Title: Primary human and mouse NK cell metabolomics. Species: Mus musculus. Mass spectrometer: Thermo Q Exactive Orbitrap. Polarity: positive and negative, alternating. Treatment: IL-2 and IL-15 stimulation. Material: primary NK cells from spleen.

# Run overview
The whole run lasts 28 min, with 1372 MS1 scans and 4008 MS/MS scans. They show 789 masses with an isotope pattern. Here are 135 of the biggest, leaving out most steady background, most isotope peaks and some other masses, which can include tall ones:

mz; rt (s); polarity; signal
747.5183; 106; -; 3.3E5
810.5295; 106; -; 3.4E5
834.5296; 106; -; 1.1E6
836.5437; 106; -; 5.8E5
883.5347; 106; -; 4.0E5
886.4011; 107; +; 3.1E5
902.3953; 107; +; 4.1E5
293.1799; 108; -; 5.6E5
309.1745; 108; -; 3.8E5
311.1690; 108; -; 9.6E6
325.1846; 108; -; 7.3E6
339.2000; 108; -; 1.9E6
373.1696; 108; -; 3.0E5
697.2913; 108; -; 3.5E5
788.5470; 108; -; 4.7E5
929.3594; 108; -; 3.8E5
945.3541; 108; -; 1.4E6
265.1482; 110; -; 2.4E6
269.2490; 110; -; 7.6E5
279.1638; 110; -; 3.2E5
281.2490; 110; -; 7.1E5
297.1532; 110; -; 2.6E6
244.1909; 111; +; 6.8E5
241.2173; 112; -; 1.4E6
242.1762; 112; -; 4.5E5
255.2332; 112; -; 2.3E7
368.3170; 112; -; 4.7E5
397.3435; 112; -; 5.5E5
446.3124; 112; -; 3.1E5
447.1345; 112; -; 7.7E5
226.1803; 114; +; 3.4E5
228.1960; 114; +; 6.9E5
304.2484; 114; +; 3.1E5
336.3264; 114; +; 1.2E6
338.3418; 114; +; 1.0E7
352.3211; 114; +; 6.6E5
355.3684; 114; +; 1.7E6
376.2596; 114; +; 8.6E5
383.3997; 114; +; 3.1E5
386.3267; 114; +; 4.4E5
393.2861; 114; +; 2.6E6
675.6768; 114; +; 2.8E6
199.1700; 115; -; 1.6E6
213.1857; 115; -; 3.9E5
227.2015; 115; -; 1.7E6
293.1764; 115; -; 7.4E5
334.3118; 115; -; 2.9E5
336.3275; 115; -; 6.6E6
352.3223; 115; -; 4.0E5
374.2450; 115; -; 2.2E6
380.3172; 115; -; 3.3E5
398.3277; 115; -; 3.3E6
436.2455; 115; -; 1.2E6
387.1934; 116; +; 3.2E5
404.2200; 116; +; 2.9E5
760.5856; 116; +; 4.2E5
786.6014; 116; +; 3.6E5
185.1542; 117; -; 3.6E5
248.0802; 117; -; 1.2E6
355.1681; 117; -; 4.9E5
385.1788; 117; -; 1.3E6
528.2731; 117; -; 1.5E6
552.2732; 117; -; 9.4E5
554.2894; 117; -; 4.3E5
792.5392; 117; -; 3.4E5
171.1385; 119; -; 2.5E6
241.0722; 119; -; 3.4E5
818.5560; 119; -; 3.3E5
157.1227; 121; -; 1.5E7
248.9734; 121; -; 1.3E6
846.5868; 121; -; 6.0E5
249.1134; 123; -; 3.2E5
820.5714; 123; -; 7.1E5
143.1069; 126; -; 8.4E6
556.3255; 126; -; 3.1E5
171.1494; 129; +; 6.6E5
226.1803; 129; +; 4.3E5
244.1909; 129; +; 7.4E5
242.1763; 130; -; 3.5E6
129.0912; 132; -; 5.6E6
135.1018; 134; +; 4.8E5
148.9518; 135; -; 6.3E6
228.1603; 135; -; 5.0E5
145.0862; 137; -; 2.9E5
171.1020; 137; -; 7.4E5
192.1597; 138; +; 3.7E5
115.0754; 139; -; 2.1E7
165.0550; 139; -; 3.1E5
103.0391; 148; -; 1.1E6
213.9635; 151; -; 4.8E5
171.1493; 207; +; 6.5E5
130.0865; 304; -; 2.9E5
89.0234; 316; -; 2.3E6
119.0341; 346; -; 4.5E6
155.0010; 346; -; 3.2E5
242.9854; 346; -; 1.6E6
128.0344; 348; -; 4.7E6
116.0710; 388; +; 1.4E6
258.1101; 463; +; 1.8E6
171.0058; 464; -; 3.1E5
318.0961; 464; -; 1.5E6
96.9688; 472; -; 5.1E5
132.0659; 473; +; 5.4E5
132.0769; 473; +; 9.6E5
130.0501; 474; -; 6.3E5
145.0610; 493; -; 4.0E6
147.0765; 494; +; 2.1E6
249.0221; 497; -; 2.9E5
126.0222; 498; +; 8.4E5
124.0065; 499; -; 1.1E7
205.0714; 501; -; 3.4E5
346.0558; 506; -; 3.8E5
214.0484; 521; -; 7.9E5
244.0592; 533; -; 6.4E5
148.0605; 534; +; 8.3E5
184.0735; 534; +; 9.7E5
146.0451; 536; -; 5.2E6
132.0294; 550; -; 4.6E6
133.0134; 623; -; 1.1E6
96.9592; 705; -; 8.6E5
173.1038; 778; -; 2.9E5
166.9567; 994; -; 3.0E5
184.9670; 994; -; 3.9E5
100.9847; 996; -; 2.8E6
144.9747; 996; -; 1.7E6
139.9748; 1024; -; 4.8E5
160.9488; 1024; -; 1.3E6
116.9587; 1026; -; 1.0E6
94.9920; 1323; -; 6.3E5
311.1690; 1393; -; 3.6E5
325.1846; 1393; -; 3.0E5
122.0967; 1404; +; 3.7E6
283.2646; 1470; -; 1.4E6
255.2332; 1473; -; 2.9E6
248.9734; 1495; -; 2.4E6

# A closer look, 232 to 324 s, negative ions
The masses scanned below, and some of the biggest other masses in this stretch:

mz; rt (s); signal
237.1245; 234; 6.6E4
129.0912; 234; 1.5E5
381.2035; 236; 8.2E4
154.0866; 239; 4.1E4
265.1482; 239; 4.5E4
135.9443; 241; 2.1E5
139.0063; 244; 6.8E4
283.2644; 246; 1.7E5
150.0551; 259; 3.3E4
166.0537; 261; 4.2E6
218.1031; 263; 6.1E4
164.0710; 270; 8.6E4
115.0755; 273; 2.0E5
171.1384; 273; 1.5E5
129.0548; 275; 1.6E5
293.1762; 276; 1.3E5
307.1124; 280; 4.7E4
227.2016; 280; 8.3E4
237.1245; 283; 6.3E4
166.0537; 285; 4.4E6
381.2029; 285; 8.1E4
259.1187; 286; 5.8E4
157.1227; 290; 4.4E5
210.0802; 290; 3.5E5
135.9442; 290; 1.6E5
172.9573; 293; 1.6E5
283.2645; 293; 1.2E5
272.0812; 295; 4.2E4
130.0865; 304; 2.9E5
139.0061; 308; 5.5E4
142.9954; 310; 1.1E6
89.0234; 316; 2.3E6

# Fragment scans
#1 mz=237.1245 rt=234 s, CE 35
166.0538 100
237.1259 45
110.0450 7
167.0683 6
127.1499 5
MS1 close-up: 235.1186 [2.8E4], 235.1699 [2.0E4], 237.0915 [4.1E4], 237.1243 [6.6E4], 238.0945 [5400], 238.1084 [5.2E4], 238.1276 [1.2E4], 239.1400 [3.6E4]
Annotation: Best ion formula, uncertain: C12H17N2O3-.

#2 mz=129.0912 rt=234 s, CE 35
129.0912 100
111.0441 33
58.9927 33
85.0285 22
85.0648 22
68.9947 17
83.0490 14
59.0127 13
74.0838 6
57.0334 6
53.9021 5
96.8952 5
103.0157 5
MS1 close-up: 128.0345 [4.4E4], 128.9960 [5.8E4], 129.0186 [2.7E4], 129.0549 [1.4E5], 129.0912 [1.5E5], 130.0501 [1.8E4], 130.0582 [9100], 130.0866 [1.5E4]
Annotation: Likely formula C7H14O2 ([M-H]-, ion C7H13O2-). The spectrum may be mixed.

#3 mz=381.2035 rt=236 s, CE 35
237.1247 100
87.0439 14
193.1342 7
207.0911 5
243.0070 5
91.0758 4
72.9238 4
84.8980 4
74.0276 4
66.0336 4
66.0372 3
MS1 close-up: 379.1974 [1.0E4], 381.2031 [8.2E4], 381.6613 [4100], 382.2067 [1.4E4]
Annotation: Fragments with one fitting formula: 87.0439 C4H7O2-. Candidate ion formulas, none certain: C19H29N2O6-, score 0.40.

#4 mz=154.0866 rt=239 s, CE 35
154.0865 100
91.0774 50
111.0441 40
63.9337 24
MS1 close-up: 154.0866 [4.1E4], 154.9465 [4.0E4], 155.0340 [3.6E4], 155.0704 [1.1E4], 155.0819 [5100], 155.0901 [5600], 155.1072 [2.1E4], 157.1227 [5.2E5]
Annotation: Best ion formula, uncertain: C8H12NO2-.

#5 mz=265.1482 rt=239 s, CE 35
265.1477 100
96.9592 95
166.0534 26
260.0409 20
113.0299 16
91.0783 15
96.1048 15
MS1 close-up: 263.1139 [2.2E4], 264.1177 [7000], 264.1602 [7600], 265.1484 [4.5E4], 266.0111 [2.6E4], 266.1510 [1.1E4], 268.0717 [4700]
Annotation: Fragments with one fitting formula: 91.0783 C4H11O2-. Candidate ion formulas, none certain: C12H25O4S-, score 0.18.

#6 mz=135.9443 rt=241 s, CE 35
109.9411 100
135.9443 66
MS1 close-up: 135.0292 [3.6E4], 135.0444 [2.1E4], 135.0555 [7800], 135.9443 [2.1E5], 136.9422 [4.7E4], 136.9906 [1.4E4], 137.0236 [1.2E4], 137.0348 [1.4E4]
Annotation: Likely inorganic or metal-containing ion.

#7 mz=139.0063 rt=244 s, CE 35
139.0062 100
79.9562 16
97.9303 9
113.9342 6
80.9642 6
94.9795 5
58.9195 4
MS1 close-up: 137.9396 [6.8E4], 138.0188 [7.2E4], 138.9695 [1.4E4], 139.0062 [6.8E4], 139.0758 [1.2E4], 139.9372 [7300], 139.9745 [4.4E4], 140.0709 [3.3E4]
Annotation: Likely inorganic or metal-containing ion.

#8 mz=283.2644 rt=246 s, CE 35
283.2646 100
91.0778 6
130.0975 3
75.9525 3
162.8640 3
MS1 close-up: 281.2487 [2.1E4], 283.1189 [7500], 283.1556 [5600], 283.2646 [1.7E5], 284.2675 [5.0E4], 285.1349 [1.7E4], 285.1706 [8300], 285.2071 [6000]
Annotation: Best ion formula, uncertain: C18H35O2-.

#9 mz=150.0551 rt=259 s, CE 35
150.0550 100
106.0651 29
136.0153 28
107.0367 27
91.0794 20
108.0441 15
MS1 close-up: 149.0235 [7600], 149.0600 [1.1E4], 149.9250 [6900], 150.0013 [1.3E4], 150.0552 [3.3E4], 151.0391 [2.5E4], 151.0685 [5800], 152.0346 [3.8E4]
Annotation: Likely formula C8H9NO2 ([M-H]-, ion C8H8NO2-).

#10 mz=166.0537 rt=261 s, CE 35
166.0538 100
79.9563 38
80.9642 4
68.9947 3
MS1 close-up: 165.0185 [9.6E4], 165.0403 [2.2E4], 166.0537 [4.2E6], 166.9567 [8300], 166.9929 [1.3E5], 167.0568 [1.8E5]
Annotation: Likely inorganic or metal-containing ion. This scan alone may not settle the call.

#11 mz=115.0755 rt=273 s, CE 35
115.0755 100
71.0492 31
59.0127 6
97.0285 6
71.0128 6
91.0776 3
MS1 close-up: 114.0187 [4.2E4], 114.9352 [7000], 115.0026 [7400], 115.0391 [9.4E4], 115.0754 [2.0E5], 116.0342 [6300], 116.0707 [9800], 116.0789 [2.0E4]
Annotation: Losses from the precursor: C4H8 to 59.0127. Candidate ion formulas, none certain: C6H11O2-, score 0.65. Top candidate: [M-H]- of C6H12O2. Under C6H11O2-: fragment formulas: 71.0492 C4H7O-, 71.0128 C3H3O2-, 59.0127 C2H3O2-.

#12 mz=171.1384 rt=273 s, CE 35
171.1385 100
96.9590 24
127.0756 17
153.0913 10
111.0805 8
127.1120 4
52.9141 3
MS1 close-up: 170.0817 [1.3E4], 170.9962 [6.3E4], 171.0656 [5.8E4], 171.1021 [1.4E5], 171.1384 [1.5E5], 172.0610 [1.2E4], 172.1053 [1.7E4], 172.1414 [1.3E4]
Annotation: Best ion formula, uncertain: C10H19O2-. The spectrum may be mixed.

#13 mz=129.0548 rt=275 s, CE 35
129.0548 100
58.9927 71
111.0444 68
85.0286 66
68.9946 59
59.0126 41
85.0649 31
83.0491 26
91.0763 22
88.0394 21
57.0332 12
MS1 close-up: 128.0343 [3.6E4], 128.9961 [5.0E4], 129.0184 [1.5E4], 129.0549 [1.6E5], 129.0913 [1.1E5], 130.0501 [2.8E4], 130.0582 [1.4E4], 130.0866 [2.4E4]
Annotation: Best ion formula, uncertain: C6H9O3-. The spectrum may be mixed.
Annotated peaks: 129.0548 = C6H9O3- (precursor); 111.0444 = C6H7O2- (loss of H2O); 85.0649 = C5H9O- (loss of CO2); 85.0286 = C4H5O2- (loss of C2H4O); 83.0491 = C5H7O- (loss of CH2O2); 59.0126 = C2H3O2- (loss of C4H6O); 57.0332 = C3H5O- (loss of C3H4O2)

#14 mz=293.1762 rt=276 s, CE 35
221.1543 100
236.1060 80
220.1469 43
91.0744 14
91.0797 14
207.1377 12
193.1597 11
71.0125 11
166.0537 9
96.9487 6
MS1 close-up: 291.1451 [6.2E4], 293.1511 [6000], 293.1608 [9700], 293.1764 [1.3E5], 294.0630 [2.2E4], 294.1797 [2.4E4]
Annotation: Tentatively CC(C)(C)C1=CC(O)(CCC(=O)O)C=C(C(C)(C)C)C1=O or a related isomer (C17H26O4, [M-H]-).
Structure candidates for C17H26O4 [M-H]-, most likely first: 0.33 CC(C)(C)C1=CC(O)(CCC(=O)O)C=C(C(C)(C)C)C1=O; 0.10 2-(3,5-ditert-butyl-4-hydroxyphenoxy)propanoic acid, CC(Oc1cc(C(C)(C)C)c(O)c(C(C)(C)C)c1)C(=O)O; 0.57 something else
Annotated peaks: 221.1543 = C14H21O2- (loss of C3H4O2); 193.1597 = C13H21O- (loss of C4H4O3); 71.0125 = C3H3O2-

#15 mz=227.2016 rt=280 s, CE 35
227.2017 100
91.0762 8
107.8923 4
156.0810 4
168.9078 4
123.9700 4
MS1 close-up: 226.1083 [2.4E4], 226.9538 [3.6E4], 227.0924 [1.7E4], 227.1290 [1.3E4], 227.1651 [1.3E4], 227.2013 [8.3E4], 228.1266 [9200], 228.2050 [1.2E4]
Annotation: Best ion formula, uncertain: C14H27O2-.

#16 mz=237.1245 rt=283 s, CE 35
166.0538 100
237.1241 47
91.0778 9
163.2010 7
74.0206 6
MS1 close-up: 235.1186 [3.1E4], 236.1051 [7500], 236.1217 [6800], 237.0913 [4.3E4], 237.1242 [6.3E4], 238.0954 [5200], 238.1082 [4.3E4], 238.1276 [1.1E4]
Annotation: Best ion formula, uncertain: C12H17N2O3-.

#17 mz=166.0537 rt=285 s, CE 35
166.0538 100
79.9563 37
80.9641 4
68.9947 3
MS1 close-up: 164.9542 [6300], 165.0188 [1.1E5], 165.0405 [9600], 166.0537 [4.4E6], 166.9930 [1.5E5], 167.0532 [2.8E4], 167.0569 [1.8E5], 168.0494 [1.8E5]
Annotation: Likely inorganic or metal-containing ion. This scan alone may not settle the call.

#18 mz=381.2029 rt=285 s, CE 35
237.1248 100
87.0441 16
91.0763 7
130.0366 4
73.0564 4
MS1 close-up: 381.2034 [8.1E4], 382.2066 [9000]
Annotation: Fragments with one fitting formula: 91.0763 C4H11O2-, 87.0441 C4H7O2-.

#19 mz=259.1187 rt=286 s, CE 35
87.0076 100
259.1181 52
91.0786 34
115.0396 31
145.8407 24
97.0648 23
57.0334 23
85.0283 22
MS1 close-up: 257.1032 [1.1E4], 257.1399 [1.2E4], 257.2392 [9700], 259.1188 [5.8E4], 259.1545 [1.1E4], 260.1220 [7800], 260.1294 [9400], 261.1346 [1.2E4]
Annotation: Losses from the precursor: C6H10O5 to 97.0648. Candidate ion formulas, none certain: C12H19O6-, score 0.89. Under C12H19O6-: assigned ions: 115.0396 C5H7O3-, 97.0648 C6H9O-, 91.0786 C4H11O2-, 87.0076 C3H3O3-, 85.0283 C4H5O2-, 57.0334 C3H5O-.

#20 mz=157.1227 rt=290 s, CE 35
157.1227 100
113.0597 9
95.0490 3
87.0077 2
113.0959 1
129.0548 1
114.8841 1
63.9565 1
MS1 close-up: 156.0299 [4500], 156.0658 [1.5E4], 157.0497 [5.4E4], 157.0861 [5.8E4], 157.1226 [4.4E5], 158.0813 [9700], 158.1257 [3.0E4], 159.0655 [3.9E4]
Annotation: Candidate ion formulas, none certain: C9H17O2-, score 0.54. Top candidate: [M-H]- of C9H18O2. Under C9H17O2-: fragments: 113.0597 C6H9O2-, 95.0490 C6H7O-.

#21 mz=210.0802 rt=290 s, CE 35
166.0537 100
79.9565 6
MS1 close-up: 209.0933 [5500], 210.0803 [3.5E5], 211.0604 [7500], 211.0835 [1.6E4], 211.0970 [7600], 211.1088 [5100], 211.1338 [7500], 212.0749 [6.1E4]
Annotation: Candidate ion formulas, none certain: C7H16NO4S-, score 0.67. Top candidate: [M-H]- of C7H17NO4S.

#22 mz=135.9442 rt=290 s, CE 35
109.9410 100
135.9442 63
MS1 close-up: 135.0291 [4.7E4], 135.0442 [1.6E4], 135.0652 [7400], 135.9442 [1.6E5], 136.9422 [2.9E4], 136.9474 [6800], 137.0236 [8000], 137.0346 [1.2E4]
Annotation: Likely inorganic or metal-containing ion.

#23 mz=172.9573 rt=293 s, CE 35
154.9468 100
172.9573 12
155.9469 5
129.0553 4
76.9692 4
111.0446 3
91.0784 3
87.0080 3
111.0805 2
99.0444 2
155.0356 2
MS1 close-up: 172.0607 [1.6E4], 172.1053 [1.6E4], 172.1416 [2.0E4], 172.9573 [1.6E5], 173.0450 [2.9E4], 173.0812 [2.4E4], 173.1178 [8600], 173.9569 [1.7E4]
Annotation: Losses from the precursor: H2O to 154.9468. Candidate ion formulas, none certain: C7H3Cl2O-, score 0.39.

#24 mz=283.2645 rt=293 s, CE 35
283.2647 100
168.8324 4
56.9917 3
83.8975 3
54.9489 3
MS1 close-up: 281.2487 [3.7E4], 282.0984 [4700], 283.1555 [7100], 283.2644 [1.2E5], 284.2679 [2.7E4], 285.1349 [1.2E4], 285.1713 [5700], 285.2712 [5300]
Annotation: Best ion formula, uncertain: C18H35O2-.

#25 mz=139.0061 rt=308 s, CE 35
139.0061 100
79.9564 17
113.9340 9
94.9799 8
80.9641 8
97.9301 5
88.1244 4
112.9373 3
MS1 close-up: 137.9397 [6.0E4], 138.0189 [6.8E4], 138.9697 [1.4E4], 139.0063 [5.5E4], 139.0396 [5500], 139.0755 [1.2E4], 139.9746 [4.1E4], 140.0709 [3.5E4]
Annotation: Likely inorganic or metal-containing ion.

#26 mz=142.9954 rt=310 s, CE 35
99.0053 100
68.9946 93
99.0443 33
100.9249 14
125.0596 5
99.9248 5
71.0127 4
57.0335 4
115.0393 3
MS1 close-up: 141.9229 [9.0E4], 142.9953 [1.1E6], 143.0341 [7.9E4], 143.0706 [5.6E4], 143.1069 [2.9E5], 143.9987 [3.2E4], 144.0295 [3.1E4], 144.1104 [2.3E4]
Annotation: Losses from the precursor: CO2 to 99.0053, C2H2O3 to 68.9946.

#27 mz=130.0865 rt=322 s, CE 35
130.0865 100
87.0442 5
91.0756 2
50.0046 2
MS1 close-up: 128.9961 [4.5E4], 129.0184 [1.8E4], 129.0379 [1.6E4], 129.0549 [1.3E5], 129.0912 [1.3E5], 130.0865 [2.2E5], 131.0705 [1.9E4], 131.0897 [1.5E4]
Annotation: Best ion formula, uncertain: C6H12NO2-.
Annotated peaks: 130.0865 = C6H12NO2- (precursor); 91.0756 = C4H11O2- (loss of C2HN); 87.0442 = C4H7O2- (loss of C2H5N); 50.0046 = C3N-

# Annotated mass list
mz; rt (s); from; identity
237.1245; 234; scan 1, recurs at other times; tentatively C12H17N2O3- (perhaps background, or a peak's tail)
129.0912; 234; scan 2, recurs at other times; probably C7H14O2 [M-H]- (the spectrum may be mixed) (perhaps background, or a peak's tail)
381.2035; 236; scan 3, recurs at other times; no label (perhaps background, or a peak's tail)
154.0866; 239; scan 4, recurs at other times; tentatively C8H12NO2- (perhaps background, or a peak's tail)
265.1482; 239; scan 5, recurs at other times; no label (perhaps background, or a peak's tail)
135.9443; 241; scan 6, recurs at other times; probably an inorganic or metal-containing ion (perhaps background, or a peak's tail)
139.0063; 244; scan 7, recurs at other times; probably an inorganic or metal-containing ion (perhaps background, or a peak's tail)
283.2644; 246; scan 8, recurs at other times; tentatively C18H35O2- (perhaps background, or a peak's tail)
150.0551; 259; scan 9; probably C8H9NO2 [M-H]-
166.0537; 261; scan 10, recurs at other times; probably an inorganic or metal-containing ion (perhaps background, or a peak's tail)
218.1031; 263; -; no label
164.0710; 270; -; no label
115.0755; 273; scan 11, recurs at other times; no label (perhaps background, or a peak's tail)
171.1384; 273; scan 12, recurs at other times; tentatively C10H19O2- (the spectrum may be mixed) (perhaps background, or a peak's tail)
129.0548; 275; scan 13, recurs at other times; tentatively C6H9O3- (the spectrum may be mixed) (perhaps background, or a peak's tail)
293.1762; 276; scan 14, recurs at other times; tentatively CC(C)(C)C1=CC(O)(CCC(=O)O)C=C(C(C)(C)C)C1=O or an isomer, C17H26O4 [M-H]-, usually a lab contaminant (perhaps background, or a peak's tail)
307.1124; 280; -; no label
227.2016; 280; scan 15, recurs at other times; tentatively C14H27O2- (perhaps background, or a peak's tail)
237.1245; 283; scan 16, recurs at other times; tentatively C12H17N2O3- (perhaps background, or a peak's tail)
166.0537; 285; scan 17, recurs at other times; probably an inorganic or metal-containing ion (perhaps background, or a peak's tail)
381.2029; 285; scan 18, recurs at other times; no label (perhaps background, or a peak's tail)
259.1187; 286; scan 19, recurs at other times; no label (perhaps background, or a peak's tail)
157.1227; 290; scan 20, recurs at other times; no label (perhaps background, or a peak's tail)
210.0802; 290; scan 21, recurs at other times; no label (perhaps background, or a peak's tail)
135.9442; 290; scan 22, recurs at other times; probably an inorganic or metal-containing ion (perhaps background, or a peak's tail)
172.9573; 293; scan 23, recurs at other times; no label (perhaps background, or a peak's tail)
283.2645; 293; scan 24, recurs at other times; tentatively C18H35O2- (perhaps background, or a peak's tail)
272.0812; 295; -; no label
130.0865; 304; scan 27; tentatively C6H12NO2-
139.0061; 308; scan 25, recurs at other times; probably an inorganic or metal-containing ion (perhaps background, or a peak's tail)
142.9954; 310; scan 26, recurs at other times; no label (perhaps background, or a peak's tail)
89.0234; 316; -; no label